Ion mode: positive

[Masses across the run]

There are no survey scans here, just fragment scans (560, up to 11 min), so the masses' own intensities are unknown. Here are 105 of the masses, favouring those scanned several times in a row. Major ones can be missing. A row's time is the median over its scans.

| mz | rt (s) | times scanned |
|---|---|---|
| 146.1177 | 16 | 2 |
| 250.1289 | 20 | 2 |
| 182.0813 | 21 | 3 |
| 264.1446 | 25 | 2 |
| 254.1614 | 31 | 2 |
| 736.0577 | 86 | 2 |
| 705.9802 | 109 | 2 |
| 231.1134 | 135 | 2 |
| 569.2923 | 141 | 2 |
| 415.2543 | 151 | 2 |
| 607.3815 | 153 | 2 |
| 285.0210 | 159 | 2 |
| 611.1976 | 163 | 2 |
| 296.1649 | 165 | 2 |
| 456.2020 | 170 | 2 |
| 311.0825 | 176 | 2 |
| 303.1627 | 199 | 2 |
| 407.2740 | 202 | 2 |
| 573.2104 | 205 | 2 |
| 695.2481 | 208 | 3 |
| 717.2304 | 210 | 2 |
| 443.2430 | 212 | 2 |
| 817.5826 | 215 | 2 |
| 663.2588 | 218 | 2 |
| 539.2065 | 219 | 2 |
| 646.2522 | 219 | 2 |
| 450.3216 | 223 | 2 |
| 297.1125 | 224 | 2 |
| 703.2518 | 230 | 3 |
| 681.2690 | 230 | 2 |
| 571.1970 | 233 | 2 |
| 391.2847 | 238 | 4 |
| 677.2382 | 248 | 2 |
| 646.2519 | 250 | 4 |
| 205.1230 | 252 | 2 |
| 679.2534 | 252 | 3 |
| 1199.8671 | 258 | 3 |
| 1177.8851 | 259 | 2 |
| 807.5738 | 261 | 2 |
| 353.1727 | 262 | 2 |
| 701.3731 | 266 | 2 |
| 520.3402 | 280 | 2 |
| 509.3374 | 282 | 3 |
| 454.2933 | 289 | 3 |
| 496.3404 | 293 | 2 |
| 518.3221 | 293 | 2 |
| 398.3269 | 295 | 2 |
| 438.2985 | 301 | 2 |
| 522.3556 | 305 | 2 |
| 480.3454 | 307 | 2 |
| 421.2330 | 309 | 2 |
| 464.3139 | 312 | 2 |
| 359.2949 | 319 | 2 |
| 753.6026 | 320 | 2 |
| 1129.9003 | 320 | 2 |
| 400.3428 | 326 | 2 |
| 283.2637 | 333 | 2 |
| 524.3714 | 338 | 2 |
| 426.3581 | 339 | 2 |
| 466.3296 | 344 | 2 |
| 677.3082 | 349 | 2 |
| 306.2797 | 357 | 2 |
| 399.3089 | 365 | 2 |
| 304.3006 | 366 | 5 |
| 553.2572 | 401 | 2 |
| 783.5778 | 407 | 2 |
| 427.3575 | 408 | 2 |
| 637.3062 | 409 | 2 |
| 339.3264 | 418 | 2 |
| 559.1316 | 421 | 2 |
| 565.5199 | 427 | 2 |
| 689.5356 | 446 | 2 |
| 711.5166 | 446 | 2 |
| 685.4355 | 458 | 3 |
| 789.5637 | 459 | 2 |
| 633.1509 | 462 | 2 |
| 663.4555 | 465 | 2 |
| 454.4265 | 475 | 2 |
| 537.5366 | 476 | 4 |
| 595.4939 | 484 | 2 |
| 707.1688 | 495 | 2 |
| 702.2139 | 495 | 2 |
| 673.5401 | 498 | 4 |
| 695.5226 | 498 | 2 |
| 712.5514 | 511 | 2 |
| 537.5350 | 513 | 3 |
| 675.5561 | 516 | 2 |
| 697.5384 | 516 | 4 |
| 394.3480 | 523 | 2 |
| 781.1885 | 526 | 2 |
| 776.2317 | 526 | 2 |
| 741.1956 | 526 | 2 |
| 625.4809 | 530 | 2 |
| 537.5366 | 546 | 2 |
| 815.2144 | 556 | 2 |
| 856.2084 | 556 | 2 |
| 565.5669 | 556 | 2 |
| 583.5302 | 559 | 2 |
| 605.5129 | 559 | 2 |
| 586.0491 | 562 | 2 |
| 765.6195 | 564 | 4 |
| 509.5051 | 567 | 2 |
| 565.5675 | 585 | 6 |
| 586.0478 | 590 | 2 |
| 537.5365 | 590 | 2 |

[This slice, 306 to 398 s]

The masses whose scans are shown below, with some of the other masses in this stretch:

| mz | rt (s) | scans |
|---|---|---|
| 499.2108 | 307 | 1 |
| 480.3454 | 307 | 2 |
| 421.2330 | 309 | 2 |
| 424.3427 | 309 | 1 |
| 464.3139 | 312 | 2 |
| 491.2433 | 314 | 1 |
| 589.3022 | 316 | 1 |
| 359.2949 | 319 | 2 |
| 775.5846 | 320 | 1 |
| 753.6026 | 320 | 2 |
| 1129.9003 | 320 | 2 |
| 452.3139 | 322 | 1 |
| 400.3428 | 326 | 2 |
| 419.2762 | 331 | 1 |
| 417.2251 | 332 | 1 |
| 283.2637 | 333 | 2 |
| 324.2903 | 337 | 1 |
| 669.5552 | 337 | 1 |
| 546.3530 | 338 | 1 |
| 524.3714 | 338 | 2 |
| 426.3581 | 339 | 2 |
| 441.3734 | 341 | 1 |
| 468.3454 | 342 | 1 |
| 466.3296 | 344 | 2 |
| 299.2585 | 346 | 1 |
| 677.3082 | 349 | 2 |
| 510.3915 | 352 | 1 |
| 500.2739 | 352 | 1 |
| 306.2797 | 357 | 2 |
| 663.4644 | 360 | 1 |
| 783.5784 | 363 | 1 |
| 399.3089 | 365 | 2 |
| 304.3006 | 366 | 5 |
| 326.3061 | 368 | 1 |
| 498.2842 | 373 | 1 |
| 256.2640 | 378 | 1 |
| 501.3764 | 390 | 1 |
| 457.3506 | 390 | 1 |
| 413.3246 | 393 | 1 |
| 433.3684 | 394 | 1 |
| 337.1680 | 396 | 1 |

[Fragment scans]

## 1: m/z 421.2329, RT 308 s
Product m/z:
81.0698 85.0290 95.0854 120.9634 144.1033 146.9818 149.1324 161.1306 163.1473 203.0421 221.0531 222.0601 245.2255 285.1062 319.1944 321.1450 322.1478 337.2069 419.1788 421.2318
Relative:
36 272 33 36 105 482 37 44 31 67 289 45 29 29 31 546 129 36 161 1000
Tentatively Tri(butoxyethyl)phosphate, CCCCOCCOP(=O)(OCCOCCCC)OCCOCCCC or a related isomer (C18H39O7P, [M+Na]+). Confidence 0.68. Class: Organic phosphoric acids and derivatives.
Fragment ions:
81.0698 C6H9+
85.0290 C4H5O2+
95.0854 C7H11+
146.9818 C2H5NaO4P+
149.1324 C11H17+
321.1450 C12H27NaO6P+
421.2318 C18H39NaO7P+ precursor
Chance of each structure for C18H39O7P [M+Na]+:
Tri(butoxyethyl)phosphate, CCCCOCCOP(=O)(OCCOCCCC)OCCOCCCC: 44%
tris[2-(2-methylpropoxy)ethyl] phosphate, CC(C)COCCOP(=O)(OCCOCC(C)C)OCCOCC(C)C: 16%
tris[2-[(2-methylpropan-2-yl)oxy]ethyl] phosphate, CC(C)(C)OCCOP(=O)(OCCOC(C)(C)C)OCCOC(C)(C)C: 6%
tris[1-(2-methylpropoxy)ethyl] phosphate, CC(C)COC(C)OP(=O)(OC(C)OCC(C)C)OC(C)OCC(C)C: 4%
something else: 30%

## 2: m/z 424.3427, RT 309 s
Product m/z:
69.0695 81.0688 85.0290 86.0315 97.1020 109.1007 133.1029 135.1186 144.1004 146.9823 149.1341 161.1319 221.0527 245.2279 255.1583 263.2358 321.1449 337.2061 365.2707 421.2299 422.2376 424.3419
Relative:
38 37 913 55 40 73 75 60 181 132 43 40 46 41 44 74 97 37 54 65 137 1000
Ion formula C25H46NO4+; adduct and structure open. Confidence 0.97. Class: Fatty Acyls. A better scan would help confirm this.
Fragment ions:
69.0695 C5H9+
85.0290 C4H5O2+
97.1020 C7H13+
109.1007 C8H13+
161.1319 C12H17+
245.2279 C18H29+
365.2707 C22H37O4+ loss of C3H9N
424.3419 C25H46NO4+ precursor

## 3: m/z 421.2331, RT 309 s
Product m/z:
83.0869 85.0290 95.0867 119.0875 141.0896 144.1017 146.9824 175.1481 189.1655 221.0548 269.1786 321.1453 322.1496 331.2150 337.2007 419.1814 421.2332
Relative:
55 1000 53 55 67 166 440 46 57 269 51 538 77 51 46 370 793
Tentatively Tri(butoxyethyl)phosphate, CCCCOCCOP(=O)(OCCOCCCC)OCCOCCCC or a related isomer (C18H39O7P, [M+Na]+). Confidence 0.64. Class: Organic phosphoric acids and derivatives.
Fragment ions:
85.0290 C4H5O2+
141.0896 C6H14NaO2+
146.9824 C2H5NaO4P+
175.1481 C13H19+
221.0548 C6H15NaO5P+
321.1453 C12H27NaO6P+
421.2332 C18H39NaO7P+ precursor
Chance of each structure for C18H39O7P [M+Na]+:
Tri(butoxyethyl)phosphate, CCCCOCCOP(=O)(OCCOCCCC)OCCOCCCC: 41%
tris[2-(2-methylpropoxy)ethyl] phosphate, CC(C)COCCOP(=O)(OCCOCC(C)C)OCCOCC(C)C: 16%
tris[2-[(2-methylpropan-2-yl)oxy]ethyl] phosphate, CC(C)(C)OCCOP(=O)(OCCOC(C)(C)C)OCCOC(C)(C)C: 6%
tris[1-(2-methylpropoxy)ethyl] phosphate, CC(C)COC(C)OP(=O)(OC(C)OCC(C)C)OC(C)OCC(C)C: 4%
something else: 33%

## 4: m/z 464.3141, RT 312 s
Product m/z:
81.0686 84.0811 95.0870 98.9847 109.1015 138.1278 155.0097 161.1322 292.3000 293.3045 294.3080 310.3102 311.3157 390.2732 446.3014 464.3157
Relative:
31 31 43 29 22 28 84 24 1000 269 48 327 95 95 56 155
C23H47NO6P+; most likely C23H46NO6P as [M+H]+. No structure assigned. Confidence 0.92. Class: Glycerophospholipids. A better scan would help confirm this.
Fragment ions:
155.0097 C3H8O5P+
292.3000 C20H38N+
310.3102 C20H40NO+
464.3157 C23H47NO6P+ precursor
Chance of each structure for C23H46NO6P [M+H]+:
CCCCCC=CCC=CCCCCCCCCNCCOP(=O)(O)OCC(O)CO (in silico): 12%
something else: 88%

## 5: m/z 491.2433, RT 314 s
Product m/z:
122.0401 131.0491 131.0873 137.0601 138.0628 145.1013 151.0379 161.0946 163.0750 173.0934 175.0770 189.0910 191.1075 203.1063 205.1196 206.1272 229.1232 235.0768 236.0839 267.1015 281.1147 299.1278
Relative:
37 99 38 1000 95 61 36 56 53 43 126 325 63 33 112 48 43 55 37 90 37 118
Ion formula probably C30H35O6+. Confidence 0.81.
Fragment ions:
131.0491 C9H7O+
137.0601 C8H9O2+
145.1013 C11H13+
163.0750 C10H11O2+
189.0910 C12H13O2+
191.1075 C12H15O2+
229.1232 C15H17O2+
235.0768 C16H11O2+
267.1015 C17H15O3+
299.1278 C18H19O4+

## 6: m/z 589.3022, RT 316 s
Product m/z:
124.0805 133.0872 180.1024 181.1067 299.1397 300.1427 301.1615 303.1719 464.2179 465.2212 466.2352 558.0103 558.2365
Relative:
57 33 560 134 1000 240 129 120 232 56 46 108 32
Tentatively C=CC1=C(C)C(Cc2[nH]c(Cc3[nH]c(C=C4NC(=O)C(C)=C4CC)c(C)c3CCC(=O)O)c(CCC(=O)O)c2C)NC1=O or a related isomer (C33H40N4O6, [M+H]+). Confidence 0.51. Class: Tetrapyrroles and derivatives.
Fragment ions:
180.1024 C10H14NO2+
299.1397 C17H19N2O3+
303.1719 C17H23N2O3+
464.2179 C26H30N3O5+
466.2352 C26H32N3O5+

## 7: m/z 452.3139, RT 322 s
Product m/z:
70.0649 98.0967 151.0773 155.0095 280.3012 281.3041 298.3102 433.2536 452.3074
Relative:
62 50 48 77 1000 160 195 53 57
A weak lead: LPE O-17:1, C22H46NO6P, [M+H]+. Confidence 0.62.
Fragment ions:
70.0649 C4H8N+
98.0967 C6H12N+
280.3012 C19H38N+
298.3102 C19H40NO+

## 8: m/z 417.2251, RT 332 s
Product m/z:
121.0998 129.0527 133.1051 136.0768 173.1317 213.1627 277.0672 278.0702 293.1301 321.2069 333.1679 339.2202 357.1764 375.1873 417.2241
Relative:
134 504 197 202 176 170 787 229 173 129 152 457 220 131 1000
Ion formula probably C22H34NaO6+.

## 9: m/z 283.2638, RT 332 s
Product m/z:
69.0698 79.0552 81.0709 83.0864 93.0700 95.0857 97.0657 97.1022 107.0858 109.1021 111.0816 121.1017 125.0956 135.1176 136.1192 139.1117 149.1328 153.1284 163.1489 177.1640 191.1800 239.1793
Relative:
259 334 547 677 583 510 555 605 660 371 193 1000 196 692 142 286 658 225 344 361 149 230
C18H35O2+; most likely C18H34O2 as [M+H]+. No structure assigned. Confidence 0.85.
Fragment ions:
69.0698 C5H9+
79.0552 C6H7+
81.0709 C6H9+
83.0864 C6H11+
93.0700 C7H9+
95.0857 C7H11+
97.0657 C6H9O+
97.1022 C7H13+
107.0858 C8H11+
109.1021 C8H13+
111.0816 C7H11O+
121.1017 C9H13+
125.0956 C8H13O+
135.1176 C10H15+
139.1117 C9H15O+
149.1328 C11H17+
153.1284 C10H17O+

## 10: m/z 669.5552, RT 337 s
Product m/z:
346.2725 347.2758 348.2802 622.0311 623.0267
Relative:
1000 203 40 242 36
Ion formula probably C40H74N2NaO4+. Confidence 0.76.
Fragment ions:
346.2725 C20H37NNaO2+

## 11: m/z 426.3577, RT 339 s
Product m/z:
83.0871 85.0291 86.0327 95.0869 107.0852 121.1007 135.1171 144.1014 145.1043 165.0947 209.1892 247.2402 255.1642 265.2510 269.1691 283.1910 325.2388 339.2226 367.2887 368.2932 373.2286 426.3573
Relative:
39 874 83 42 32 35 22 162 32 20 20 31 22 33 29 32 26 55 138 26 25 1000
Ion formula C25H48NO4+; adduct and structure open. A better scan would help confirm this. Confidence 0.98.
Fragment ions:
85.0291 C4H5O2+
144.1014 C7H14NO2+
426.3573 C25H48NO4+ precursor

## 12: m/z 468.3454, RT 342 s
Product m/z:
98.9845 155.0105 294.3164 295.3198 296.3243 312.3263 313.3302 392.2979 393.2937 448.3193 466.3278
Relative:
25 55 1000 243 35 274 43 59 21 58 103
Likely the lipid LPE O-18:0 (C23H50NO6P, [M+H]+). Confidence 0.89.
Fragment ions:
155.0105 C3H8O5P+
294.3164 C20H40N+
312.3263 C20H42NO+

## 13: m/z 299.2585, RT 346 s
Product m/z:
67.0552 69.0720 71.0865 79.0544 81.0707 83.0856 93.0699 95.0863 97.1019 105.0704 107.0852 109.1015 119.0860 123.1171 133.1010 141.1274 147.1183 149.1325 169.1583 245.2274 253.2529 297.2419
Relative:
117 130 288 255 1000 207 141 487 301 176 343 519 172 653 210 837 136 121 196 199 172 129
[M+H]+ of C18H34O3; best candidate, uncertain: 10-Oxooctadecanoic acid, CCCCCCCCC(=O)CCCCCCCCC(=O)O. Confidence 0.64. Class: Fatty Acyls.
Fragment ions:
67.0552 C5H7+
71.0865 C5H11+
79.0544 C6H7+
81.0707 C6H9+
83.0856 C6H11+
93.0699 C7H9+
95.0863 C7H11+
97.1019 C7H13+
105.0704 C8H9+
107.0852 C8H11+
109.1015 C8H13+
119.0860 C9H11+
123.1171 C9H15+
133.1010 C10H13+
141.1274 C9H17O+
149.1325 C11H17+
169.1583 C11H21O+
245.2274 C18H29+ loss of 3 H2O
253.2529 C17H33O+ loss of CH2O2
Chance of each structure for C18H34O3 [M+H]+:
10-Oxooctadecanoic acid, CCCCCCCCC(=O)CCCCCCCCC(=O)O: 64%
something else: 36%

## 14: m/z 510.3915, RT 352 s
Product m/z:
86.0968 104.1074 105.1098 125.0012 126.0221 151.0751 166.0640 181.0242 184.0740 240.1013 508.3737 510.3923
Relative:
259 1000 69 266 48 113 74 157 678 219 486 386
C26H57NO6P+; most likely C26H56NO6P as [M+H]+. No structure assigned. Confidence 0.98. Class: Glycerophospholipids.
Fragment ions:
86.0968 C5H12N+
104.1074 C5H14NO+
151.0751 C9H11O2+
166.0640 C5H13NO3P+
184.0740 C5H15NO4P+
510.3923 C26H57NO6P+ precursor

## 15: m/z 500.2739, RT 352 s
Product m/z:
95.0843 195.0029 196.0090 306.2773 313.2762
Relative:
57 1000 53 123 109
Tentatively GP-NAE 18:2, CCCCCC=CCC=CCCCCCCCC(=O)NCCOP(=O)(O)OCC(O)CO or a related isomer (C23H44NO7P, [M+Na]+). Confidence 0.57. Class: Glycerophospholipids.
Fragment ions:
195.0029 C3H9NaO6P+
306.2773 C18H37NNaO+
313.2762 C22H35N+•

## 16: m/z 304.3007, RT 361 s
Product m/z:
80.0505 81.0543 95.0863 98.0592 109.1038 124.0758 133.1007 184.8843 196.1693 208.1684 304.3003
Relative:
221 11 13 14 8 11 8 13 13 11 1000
Ion formula C21H38N+; adduct and structure open. A better scan would help confirm this. Confidence 0.94.
Fragment ions:
80.0505 C5H6N+
95.0863 C7H11+
304.3003 C21H38N+ precursor

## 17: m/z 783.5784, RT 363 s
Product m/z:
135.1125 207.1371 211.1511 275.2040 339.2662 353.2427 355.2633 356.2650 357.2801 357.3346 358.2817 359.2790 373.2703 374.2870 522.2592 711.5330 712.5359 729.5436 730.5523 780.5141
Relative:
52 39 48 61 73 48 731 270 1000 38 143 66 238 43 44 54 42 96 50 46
Tentatively CC(CCC(=O)O)C1CCC2C3C(O)CC4CC(OC(=O)CCC(C)C5CCC6C7C(O)CC8CC(O)CCC8(C)C7CC(O)C56C)CCC4(C)C3CCC12C or a related isomer (C48H78O8, [M+H]+). A better scan would help confirm this. Confidence 0.51.
Fragment ions:
355.2633 C24H35O2+
357.2801 C24H37O2+
359.2790 C20H39O5+
711.5330 C48H71O4+
729.5436 C48H73O5+ loss of 3 H2O
Chance of each structure for C48H78O8 [M+H]+:
CC(CCC(=O)O)C1CCC2C3C(O)CC4CC(OC(=O)CCC(C)C5CCC6C7C(O)CC8CC(O)CCC8(C)C7CC(O)C56C)CCC4(C)C3CCC12C: 27%
CC(CCC(=O)OC1CCC2(C)C(C1)CC(O)C1C2CC(O)C2(C)C(C(C)CCC(=O)O)CCC12)C1CCC2C3CCC4CC(O)CCC4(C)C3CC(O)C12C: 7%
CC(CCC(=O)OC1CCC2(C)C(C1)CC(O)C1C2CC(O)C2(C)C(C(C)CCC(=O)O)CCC12)C1CCC2C3C(O)CC4CC(O)CCC4(C)C3CCC12C: 5%
something else: 61%

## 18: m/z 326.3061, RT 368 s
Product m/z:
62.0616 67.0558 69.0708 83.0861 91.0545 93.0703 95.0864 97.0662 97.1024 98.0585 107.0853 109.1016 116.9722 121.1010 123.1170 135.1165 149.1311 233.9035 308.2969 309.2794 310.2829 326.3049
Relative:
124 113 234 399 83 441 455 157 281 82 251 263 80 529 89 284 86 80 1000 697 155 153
Ion formula C20H40NO2+; adduct and structure open. Confidence 1.00. Class: Organonitrogen compounds.
Fragment ions:
69.0708 C5H9+
83.0861 C6H11+
91.0545 C7H7+
93.0703 C7H9+
95.0864 C7H11+
107.0853 C8H11+
109.1016 C8H13+
121.1010 C9H13+
123.1170 C9H15+
135.1165 C10H15+
309.2794 C20H37O2+ loss of NH3
326.3049 C20H40NO2+ precursor

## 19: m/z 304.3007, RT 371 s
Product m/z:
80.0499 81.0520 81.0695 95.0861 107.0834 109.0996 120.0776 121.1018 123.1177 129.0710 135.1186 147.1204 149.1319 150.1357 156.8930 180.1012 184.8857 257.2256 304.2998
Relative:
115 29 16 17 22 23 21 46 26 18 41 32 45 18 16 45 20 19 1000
Ion formula probably C21H38N+.

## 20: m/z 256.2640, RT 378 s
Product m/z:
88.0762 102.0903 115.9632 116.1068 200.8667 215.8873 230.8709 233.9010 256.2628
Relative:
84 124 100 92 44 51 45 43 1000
C16H34NO+; most likely C16H33NO as [M+H]+. No structure assigned.

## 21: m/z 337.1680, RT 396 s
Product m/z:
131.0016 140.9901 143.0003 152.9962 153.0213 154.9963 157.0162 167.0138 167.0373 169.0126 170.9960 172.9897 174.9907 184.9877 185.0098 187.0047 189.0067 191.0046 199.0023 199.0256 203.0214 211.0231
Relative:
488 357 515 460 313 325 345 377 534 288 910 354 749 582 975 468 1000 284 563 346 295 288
Likely metal adduct ion. Confidence 0.71.

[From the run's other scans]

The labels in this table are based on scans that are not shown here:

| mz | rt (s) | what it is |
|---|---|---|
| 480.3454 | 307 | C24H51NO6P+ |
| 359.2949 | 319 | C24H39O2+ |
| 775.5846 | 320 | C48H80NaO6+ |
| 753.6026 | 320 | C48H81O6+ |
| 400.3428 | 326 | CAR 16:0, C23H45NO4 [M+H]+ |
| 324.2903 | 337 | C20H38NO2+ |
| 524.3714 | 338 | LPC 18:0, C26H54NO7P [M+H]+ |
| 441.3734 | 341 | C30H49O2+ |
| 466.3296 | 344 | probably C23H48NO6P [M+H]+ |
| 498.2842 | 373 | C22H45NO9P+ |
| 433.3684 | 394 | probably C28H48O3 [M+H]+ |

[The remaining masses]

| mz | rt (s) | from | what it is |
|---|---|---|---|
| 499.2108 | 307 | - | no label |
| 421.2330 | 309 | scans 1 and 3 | tentatively Tri(butoxyethyl)phosphate or an isomer, C18H39O7P [M+Na]+, usually a lab contaminant |
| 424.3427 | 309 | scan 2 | probably C25H46NO4+ |
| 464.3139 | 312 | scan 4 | probably C23H46NO6P [M+H]+ |
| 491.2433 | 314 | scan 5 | tentatively C30H35O6+ |
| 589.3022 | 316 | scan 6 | tentatively C=CC1=C(C)C(Cc2[nH]c(Cc3[nH]c(C=C4NC(=O)C(C)=C4CC)c(C)c3CCC(=O)O)c(CCC(=O)O)c2C)NC1=O or an isomer, C33H40N4O6 [M+H]+ |
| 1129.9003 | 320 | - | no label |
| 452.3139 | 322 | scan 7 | tentatively LPE O-17:1, C22H46NO6P [M+H]+ |
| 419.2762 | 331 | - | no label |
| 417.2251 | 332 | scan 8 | tentatively C22H34NaO6+ |
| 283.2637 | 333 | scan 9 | probably C18H34O2 [M+H]+ |
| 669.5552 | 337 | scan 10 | tentatively C40H74N2NaO4+ |
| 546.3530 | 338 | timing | probably [M+Na]+ of the molecule that gives 524.3714 (LPC 18:0) |
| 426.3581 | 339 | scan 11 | probably C25H48NO4+ |
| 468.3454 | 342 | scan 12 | likely LPE O-18:0, C23H50NO6P [M+H]+ |
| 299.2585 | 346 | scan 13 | tentatively 10-Oxooctadecanoic acid, C18H34O3 [M+H]+ |
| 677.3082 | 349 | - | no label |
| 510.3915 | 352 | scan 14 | probably C26H56NO6P [M+H]+ |
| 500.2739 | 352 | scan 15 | tentatively GP-NAE 18:2 or an isomer, C23H44NO7P [M+Na]+ |
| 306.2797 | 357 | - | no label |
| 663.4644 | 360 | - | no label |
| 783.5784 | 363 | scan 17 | tentatively CC(CCC(=O)O)C1CCC2C3C(O)CC4CC(OC(=O)CCC(C)C5CCC6C7C(O)CC8CC(O)CCC8(C)C7CC(O)C56C)CCC4(C)C3CCC12C or an isomer, C48H78O8 [M+H]+ |
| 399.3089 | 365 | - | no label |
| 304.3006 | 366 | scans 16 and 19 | probably C21H38N+ |
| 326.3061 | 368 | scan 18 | C20H40NO2+ |
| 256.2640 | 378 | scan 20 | probably C16H33NO [M+H]+ |
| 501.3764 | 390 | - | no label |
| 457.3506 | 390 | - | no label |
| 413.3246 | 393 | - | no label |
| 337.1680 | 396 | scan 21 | probably a metal adduct ion |

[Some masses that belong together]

- At 338 s, 2 masses probably come from one molecule, LPC 18:0 (C26H54NO7P): 524.3714 [M+H]+ and 546.3530 [M+Na]+.